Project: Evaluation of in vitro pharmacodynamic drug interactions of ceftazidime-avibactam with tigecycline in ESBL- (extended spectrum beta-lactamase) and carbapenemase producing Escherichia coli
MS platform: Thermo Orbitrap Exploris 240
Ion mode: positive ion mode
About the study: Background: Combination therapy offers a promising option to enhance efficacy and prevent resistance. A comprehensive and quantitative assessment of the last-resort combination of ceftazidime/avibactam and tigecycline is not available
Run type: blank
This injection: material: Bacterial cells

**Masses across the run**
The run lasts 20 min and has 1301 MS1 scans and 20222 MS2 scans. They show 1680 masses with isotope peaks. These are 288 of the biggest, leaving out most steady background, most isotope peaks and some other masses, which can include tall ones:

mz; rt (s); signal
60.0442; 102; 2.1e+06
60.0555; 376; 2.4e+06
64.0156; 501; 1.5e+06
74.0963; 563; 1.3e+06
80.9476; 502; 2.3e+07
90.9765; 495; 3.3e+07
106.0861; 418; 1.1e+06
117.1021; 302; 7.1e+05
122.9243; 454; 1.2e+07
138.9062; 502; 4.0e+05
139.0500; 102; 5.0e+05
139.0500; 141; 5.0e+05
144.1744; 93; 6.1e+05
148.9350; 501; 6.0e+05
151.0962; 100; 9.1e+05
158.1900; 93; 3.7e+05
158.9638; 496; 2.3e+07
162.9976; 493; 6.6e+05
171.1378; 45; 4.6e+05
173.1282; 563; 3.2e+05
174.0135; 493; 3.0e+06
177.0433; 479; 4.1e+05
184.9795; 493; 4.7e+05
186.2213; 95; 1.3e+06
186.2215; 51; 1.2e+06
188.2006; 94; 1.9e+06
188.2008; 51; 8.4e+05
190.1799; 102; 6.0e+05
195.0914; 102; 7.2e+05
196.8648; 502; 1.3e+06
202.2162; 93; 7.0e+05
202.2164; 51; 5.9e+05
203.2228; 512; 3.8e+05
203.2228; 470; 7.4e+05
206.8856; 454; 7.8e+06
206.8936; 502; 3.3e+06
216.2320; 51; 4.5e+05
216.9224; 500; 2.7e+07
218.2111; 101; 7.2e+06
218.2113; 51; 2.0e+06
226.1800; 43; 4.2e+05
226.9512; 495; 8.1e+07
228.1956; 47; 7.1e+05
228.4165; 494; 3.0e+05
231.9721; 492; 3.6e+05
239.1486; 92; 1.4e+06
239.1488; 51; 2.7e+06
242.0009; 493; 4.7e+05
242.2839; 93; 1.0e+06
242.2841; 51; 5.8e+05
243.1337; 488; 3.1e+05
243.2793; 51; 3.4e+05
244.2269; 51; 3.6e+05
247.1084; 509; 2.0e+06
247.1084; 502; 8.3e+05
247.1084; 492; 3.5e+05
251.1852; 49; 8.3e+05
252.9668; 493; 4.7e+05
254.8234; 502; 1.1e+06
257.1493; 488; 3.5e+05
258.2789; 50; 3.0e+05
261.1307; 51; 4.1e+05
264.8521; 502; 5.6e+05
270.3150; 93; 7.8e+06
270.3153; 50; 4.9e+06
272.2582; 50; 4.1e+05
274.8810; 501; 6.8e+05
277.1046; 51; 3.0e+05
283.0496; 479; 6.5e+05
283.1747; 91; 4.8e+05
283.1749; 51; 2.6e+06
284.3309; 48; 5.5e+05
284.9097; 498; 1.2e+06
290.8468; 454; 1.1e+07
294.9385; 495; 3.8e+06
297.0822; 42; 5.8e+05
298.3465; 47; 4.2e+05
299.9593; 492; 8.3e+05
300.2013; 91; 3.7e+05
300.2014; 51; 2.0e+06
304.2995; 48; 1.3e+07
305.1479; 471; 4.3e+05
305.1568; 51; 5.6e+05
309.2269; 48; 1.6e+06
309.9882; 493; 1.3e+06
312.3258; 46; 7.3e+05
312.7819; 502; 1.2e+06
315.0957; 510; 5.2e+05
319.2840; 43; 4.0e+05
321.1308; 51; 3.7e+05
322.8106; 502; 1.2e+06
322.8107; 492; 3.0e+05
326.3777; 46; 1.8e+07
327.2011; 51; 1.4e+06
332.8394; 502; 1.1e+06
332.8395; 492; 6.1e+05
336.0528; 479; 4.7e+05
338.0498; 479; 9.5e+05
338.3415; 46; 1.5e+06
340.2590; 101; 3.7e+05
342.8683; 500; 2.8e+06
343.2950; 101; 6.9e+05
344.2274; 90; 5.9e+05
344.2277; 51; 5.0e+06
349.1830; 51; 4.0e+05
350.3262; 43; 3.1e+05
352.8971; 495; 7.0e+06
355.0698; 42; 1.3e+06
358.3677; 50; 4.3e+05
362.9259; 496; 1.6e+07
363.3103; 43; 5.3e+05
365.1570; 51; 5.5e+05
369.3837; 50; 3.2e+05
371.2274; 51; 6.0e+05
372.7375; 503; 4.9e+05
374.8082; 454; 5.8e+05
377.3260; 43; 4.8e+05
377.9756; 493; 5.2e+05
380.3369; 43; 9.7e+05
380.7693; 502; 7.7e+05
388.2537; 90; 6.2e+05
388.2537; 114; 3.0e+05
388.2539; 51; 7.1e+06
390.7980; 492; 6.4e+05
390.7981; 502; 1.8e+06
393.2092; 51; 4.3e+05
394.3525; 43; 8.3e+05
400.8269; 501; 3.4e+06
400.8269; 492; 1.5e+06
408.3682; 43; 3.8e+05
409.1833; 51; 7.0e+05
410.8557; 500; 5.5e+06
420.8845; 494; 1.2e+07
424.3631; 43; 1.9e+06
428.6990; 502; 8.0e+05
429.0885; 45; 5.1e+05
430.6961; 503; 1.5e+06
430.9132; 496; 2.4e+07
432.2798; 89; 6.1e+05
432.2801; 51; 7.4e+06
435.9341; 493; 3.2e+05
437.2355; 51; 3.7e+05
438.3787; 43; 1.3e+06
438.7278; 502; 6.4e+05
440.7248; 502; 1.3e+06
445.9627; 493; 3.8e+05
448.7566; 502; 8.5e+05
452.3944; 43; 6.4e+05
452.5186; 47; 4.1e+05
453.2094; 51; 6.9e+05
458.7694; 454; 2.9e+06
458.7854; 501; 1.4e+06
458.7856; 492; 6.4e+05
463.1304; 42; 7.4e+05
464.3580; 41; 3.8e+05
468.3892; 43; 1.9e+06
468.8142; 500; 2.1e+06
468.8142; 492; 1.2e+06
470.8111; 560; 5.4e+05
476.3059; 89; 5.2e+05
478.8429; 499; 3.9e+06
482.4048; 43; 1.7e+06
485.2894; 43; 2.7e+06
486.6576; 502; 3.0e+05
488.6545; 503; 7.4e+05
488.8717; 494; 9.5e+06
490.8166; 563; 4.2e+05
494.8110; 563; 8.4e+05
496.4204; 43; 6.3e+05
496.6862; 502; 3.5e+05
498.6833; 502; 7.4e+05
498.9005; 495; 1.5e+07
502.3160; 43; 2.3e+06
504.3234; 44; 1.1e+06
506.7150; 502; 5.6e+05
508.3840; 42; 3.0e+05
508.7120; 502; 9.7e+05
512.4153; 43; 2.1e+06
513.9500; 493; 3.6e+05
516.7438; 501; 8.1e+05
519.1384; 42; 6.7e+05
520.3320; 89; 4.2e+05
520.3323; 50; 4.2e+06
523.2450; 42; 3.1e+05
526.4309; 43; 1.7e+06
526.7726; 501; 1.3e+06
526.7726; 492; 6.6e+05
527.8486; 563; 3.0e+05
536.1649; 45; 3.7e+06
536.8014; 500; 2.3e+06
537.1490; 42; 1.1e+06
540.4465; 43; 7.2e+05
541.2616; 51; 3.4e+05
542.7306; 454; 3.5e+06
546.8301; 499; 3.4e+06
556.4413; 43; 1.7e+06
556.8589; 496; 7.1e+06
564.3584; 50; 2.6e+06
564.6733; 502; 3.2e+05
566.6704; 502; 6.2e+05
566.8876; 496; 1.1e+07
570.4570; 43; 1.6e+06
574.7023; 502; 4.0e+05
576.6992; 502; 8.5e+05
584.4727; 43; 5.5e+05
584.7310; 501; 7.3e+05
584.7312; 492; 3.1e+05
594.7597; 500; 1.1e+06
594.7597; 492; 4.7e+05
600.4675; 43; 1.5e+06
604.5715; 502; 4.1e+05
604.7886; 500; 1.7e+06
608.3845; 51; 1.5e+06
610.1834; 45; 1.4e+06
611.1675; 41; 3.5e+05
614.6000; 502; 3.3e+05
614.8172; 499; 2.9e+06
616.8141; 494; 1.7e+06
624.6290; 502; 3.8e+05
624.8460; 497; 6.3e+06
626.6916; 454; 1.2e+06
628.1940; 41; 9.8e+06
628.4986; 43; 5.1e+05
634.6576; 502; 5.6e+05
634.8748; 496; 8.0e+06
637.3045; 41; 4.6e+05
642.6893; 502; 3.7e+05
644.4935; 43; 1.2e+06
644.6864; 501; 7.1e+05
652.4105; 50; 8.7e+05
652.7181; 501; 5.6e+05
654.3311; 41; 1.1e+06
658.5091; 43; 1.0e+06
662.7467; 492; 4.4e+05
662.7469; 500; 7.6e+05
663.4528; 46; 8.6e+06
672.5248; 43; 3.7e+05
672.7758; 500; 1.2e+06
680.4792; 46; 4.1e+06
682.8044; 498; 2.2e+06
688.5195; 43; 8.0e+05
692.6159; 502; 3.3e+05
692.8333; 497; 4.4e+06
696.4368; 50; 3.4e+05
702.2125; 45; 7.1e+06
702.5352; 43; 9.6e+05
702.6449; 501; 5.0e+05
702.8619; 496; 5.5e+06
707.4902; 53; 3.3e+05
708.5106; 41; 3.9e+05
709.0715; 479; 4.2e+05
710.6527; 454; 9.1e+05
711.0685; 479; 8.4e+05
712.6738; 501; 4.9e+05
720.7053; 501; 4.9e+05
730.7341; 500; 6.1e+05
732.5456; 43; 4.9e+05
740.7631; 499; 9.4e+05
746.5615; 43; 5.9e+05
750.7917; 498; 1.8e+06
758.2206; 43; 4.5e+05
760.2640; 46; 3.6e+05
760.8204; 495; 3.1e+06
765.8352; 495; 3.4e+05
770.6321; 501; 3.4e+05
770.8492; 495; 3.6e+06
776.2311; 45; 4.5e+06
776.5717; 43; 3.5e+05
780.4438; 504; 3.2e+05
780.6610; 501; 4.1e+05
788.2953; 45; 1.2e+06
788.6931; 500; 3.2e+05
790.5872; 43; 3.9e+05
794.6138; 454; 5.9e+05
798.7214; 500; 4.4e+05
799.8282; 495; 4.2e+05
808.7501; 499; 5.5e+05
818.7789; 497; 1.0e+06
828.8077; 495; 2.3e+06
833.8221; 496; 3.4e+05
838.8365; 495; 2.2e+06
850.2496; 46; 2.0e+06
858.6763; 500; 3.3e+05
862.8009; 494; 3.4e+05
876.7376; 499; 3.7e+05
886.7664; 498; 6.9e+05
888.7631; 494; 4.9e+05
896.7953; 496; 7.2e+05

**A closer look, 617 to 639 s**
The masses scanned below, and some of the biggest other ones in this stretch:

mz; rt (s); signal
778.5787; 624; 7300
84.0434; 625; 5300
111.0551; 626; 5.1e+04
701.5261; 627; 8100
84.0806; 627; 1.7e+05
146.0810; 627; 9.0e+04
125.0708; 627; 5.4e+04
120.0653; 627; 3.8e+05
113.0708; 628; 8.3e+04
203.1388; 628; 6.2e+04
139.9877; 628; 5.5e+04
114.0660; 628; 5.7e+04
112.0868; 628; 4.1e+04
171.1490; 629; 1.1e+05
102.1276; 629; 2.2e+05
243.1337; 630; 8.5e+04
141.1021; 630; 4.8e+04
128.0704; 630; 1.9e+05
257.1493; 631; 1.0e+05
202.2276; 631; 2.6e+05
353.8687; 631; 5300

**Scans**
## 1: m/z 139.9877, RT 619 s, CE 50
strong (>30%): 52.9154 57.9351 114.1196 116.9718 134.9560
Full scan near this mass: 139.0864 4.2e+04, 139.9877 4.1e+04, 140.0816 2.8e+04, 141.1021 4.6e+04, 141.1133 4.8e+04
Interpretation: Likely inorganic or metal-containing ion. Confidence 0.65. The spectrum may be mixed.

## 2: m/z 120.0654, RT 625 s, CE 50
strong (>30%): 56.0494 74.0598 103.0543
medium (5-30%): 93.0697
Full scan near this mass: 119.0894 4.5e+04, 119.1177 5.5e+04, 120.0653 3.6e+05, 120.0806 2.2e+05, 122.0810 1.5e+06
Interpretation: The ion is C4H10NO3+. Confidence 1.00. Class: Carboxylic acids and derivatives.
Peaks:
  56.0494 = C3H6N+
  74.0598 = C3H8NO+

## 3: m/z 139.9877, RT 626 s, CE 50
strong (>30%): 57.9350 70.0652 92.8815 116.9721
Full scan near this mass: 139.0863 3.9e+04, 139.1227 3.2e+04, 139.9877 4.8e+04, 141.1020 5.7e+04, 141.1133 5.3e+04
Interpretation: Likely inorganic or metal-containing ion. Confidence 0.65. The spectrum may be mixed.

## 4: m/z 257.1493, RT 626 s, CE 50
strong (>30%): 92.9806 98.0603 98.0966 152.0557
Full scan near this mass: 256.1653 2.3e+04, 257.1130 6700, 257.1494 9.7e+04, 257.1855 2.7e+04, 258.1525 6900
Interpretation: C12H21N2O4+; most likely C12H20N2O4 as [M+H]+. No structure assigned. Confidence 0.71. Class: Carboxylic acids and derivatives. A better scan would help confirm this.
Candidates for C12H20N2O4 [M+H]+, with the chance of each:
  0.09 CCC(C)C(NC(=O)CN1CCCC1=O)C(=O)O
  0.05 CC(C)CC(NC(=O)C1CCCN1C=O)C(=O)O (in silico)
  0.05 CCC(C)C(NC(=O)C1CCCN1C=O)C(=O)O (in silico)
  0.03 CC(C)CC(NC(=O)CN1CCCC1=O)C(=O)O
  0.78 not listed
Peaks:
  98.0603 = C5H8NO+
  98.0966 = C6H12N+

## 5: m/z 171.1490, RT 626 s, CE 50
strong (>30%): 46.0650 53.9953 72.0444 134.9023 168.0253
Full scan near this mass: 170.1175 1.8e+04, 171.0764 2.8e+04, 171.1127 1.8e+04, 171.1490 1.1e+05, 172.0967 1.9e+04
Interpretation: Best ion formula, uncertain: C9H19N2O+. Confidence 0.89.
Peaks:
  46.0650 = C2H8N+
  72.0444 = C3H6NO+

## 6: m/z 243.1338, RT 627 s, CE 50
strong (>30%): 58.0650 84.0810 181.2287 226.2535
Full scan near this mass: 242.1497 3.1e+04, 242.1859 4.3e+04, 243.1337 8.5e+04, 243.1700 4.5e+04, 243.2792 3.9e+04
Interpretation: Best ion formula, uncertain: C11H19N2O4+. Confidence 0.64. The spectrum may be mixed.
Peaks:
  58.0650 = C3H8N+
  84.0810 = C5H10N+

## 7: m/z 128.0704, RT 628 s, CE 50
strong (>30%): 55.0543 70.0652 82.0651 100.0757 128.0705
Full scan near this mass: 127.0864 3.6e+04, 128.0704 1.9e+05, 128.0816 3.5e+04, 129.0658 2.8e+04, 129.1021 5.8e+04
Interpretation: C6H10NO2+; most likely C6H9NO2 as [M+H]+. No structure assigned. Confidence 0.84.
Peaks:
  55.0543 = C4H7+
  70.0652 = C4H8N+
  82.0651 = C5H8N+
  100.0757 = C5H10NO+
  128.0705 = C6H10NO2+ (precursor)

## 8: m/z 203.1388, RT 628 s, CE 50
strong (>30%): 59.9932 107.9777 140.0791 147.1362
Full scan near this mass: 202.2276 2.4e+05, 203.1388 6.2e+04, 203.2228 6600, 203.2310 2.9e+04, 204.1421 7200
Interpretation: The ion is C9H19N2O3+. A better scan would help confirm this. Much of the strong signal is not assigned to this ion.

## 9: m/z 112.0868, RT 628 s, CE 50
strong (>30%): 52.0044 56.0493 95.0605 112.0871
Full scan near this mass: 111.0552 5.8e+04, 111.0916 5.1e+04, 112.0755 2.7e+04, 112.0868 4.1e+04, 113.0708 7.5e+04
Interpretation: C5H10N3+; most likely C5H9N3 as [M+H]+. No structure assigned. Confidence 0.78. The spectrum may be mixed.
Candidates for C5H9N3 [M+H]+, with the chance of each:
  0.19 Betazole, NCCc1ccn[nH]1
  0.81 not listed
Peaks:
  56.0493 = C3H6N+
  95.0605 = C5H7N2+
  112.0871 = C5H10N3+ (precursor)

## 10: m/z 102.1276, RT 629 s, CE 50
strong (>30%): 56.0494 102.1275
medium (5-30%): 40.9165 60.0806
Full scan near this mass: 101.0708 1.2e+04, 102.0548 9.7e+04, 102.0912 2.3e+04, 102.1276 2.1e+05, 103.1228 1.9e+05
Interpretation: C6H16N+; most likely C6H15N as [M+H]+. No structure assigned.

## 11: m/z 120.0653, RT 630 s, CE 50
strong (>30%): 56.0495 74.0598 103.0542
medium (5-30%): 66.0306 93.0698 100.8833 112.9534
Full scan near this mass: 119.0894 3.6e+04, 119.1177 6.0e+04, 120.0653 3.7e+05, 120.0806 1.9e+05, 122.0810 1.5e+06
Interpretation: The ion is C4H10NO3+.

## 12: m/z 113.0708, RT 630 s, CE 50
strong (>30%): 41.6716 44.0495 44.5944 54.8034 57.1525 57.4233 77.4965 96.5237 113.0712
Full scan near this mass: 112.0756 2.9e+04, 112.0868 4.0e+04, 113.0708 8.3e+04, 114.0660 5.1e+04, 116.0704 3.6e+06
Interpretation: The ion is C5H9N2O+. A better scan would help confirm this. Much of the strong signal is not assigned to this ion.

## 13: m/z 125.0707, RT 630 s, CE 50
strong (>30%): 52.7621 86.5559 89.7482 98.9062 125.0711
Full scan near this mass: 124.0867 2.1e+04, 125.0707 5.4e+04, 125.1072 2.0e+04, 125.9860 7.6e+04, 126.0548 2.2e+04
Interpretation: Best ion formula, uncertain: C6H9N2O+. This ion alone may not settle the call. Much of the strong signal is not assigned to this ion.

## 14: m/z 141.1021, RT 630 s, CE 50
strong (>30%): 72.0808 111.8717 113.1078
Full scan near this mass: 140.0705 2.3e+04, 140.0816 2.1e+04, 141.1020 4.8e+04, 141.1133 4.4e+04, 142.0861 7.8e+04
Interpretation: The ion is C7H13N2O+. Confidence 0.99.
Peaks:
  72.0808 = C4H10N+
  113.1078 = C6H13N2+

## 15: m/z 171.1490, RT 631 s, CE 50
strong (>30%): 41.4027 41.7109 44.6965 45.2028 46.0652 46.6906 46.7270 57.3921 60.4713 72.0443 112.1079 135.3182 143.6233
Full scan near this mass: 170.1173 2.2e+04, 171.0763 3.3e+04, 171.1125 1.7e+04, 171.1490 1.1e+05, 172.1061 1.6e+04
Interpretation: C9H19N2O+; most likely C9H18N2O as [M+H]+. No structure assigned. Much of the strong signal is not assigned to this ion.

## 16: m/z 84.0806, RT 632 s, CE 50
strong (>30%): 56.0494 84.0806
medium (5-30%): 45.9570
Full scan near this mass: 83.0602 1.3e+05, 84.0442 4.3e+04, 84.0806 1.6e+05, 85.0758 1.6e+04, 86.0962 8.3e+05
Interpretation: C5H10N+; most likely C5H9N as [M+H]+. No structure assigned. A better scan would help confirm this. Confidence 0.78.
Candidates for C5H9N [M+H]+, with the chance of each:
  0.13 Pentanenitrile, CCCCC#N
  0.87 not listed
Peaks:
  56.0494 = C3H6N+
  84.0806 = C5H10N+ (precursor)

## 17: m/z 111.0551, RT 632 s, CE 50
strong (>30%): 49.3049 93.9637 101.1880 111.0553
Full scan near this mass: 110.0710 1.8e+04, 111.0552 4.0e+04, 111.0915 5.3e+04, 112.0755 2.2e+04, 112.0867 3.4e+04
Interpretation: Best ion formula, uncertain: C5H7N2O+. Possibly formed in the source. The spectrum may be mixed.

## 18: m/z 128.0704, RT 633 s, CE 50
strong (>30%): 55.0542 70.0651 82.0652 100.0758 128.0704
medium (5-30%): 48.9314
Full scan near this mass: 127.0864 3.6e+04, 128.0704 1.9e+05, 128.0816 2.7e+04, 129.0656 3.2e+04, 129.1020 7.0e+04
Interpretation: C6H10NO2+; most likely C6H9NO2 as [M+H]+. No structure assigned. Confidence 0.76.
Peaks:
  55.0542 = C4H7+
  70.0651 = C4H8N+
  82.0652 = C5H8N+
  100.0758 = C5H10NO+
  128.0704 = C6H10NO2+ (precursor)

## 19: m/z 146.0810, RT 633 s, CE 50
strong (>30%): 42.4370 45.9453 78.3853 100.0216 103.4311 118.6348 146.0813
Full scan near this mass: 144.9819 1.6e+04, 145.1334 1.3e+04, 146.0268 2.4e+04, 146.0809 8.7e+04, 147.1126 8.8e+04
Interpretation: The ion is C6H12NO3+. A better scan would help confirm this. Much of the strong signal is not assigned to this ion.

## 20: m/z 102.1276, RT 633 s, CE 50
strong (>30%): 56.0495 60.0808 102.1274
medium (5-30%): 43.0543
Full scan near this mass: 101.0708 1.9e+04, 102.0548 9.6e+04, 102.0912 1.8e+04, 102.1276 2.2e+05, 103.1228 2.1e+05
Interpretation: C6H16N+; most likely C6H15N as [M+H]+. No structure assigned.

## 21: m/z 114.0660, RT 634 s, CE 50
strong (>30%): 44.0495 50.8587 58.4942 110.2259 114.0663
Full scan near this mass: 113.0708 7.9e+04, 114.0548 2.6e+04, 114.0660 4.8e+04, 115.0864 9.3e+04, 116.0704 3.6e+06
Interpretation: Best ion formula, uncertain: C4H8N3O+. Possibly formed in the source.

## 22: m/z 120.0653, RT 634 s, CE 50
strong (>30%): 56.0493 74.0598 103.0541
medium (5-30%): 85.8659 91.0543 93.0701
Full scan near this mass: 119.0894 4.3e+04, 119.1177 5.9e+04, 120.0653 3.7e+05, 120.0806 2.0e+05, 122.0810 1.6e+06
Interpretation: The ion is C4H10NO3+.

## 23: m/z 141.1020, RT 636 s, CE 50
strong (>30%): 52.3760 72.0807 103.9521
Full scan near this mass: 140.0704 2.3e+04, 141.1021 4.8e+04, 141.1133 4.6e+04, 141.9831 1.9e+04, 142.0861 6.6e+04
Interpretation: The ion is C7H13N2O+. A better scan would help confirm this. Confidence 0.97. The spectrum may be mixed.
Peaks:
  72.0807 = C4H10N+

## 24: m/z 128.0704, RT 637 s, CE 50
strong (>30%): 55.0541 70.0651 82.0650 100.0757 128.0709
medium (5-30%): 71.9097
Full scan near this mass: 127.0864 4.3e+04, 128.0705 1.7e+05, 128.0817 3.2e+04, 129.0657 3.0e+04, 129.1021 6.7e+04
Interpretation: C6H10NO2+; most likely C6H9NO2 as [M+H]+. No structure assigned. Confidence 0.79.
Peaks:
  55.0541 = C4H7+
  70.0651 = C4H8N+
  82.0650 = C5H8N+
  100.0757 = C5H10NO+
  128.0709 = C6H10NO2+ (precursor)

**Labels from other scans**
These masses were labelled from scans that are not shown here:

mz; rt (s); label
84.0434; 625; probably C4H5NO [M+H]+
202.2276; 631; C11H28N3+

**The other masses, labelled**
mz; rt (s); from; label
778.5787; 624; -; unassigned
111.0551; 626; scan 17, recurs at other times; tentatively C5H7N2O+ (the spectrum may be mixed) (perhaps background, or a peak's tail)
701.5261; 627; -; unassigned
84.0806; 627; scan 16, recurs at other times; probably C5H9N [M+H]+ (perhaps background, or a peak's tail)
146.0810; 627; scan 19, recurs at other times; probably C6H12NO3+ (the spectrum may be mixed) (perhaps background, or a peak's tail)
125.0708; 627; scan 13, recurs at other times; tentatively C6H9N2O+ (the spectrum may be mixed) (perhaps background, or a peak's tail)
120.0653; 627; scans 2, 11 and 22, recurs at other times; C4H10NO3+ (perhaps background, or a peak's tail)
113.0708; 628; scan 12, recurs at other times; probably C5H9N2O+ (the spectrum may be mixed) (perhaps background, or a peak's tail)
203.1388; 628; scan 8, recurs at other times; probably C9H19N2O3+ (the spectrum may be mixed) (perhaps background, or a peak's tail)
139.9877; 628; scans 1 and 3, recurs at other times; probably an inorganic or metal-containing ion (perhaps background, or a peak's tail)
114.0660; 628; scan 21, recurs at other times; tentatively C4H8N3O+ (perhaps background, or a peak's tail)
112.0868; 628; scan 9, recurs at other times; probably C5H9N3 [M+H]+ (the spectrum may be mixed) (perhaps background, or a peak's tail)
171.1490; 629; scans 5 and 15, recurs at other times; probably C9H18N2O [M+H]+ (the spectrum may be mixed) (perhaps background, or a peak's tail)
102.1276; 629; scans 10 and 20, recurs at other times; probably C6H15N [M+H]+ (perhaps background, or a peak's tail)
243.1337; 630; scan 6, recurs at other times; tentatively C11H19N2O4+ (the spectrum may be mixed) (perhaps background, or a peak's tail)
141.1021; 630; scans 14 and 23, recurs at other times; C7H13N2O+ (perhaps background, or a peak's tail)
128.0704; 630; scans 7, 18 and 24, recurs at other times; probably C6H9NO2 [M+H]+ (perhaps background, or a peak's tail)
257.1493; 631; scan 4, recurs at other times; probably C12H20N2O4 [M+H]+ (perhaps background, or a peak's tail)
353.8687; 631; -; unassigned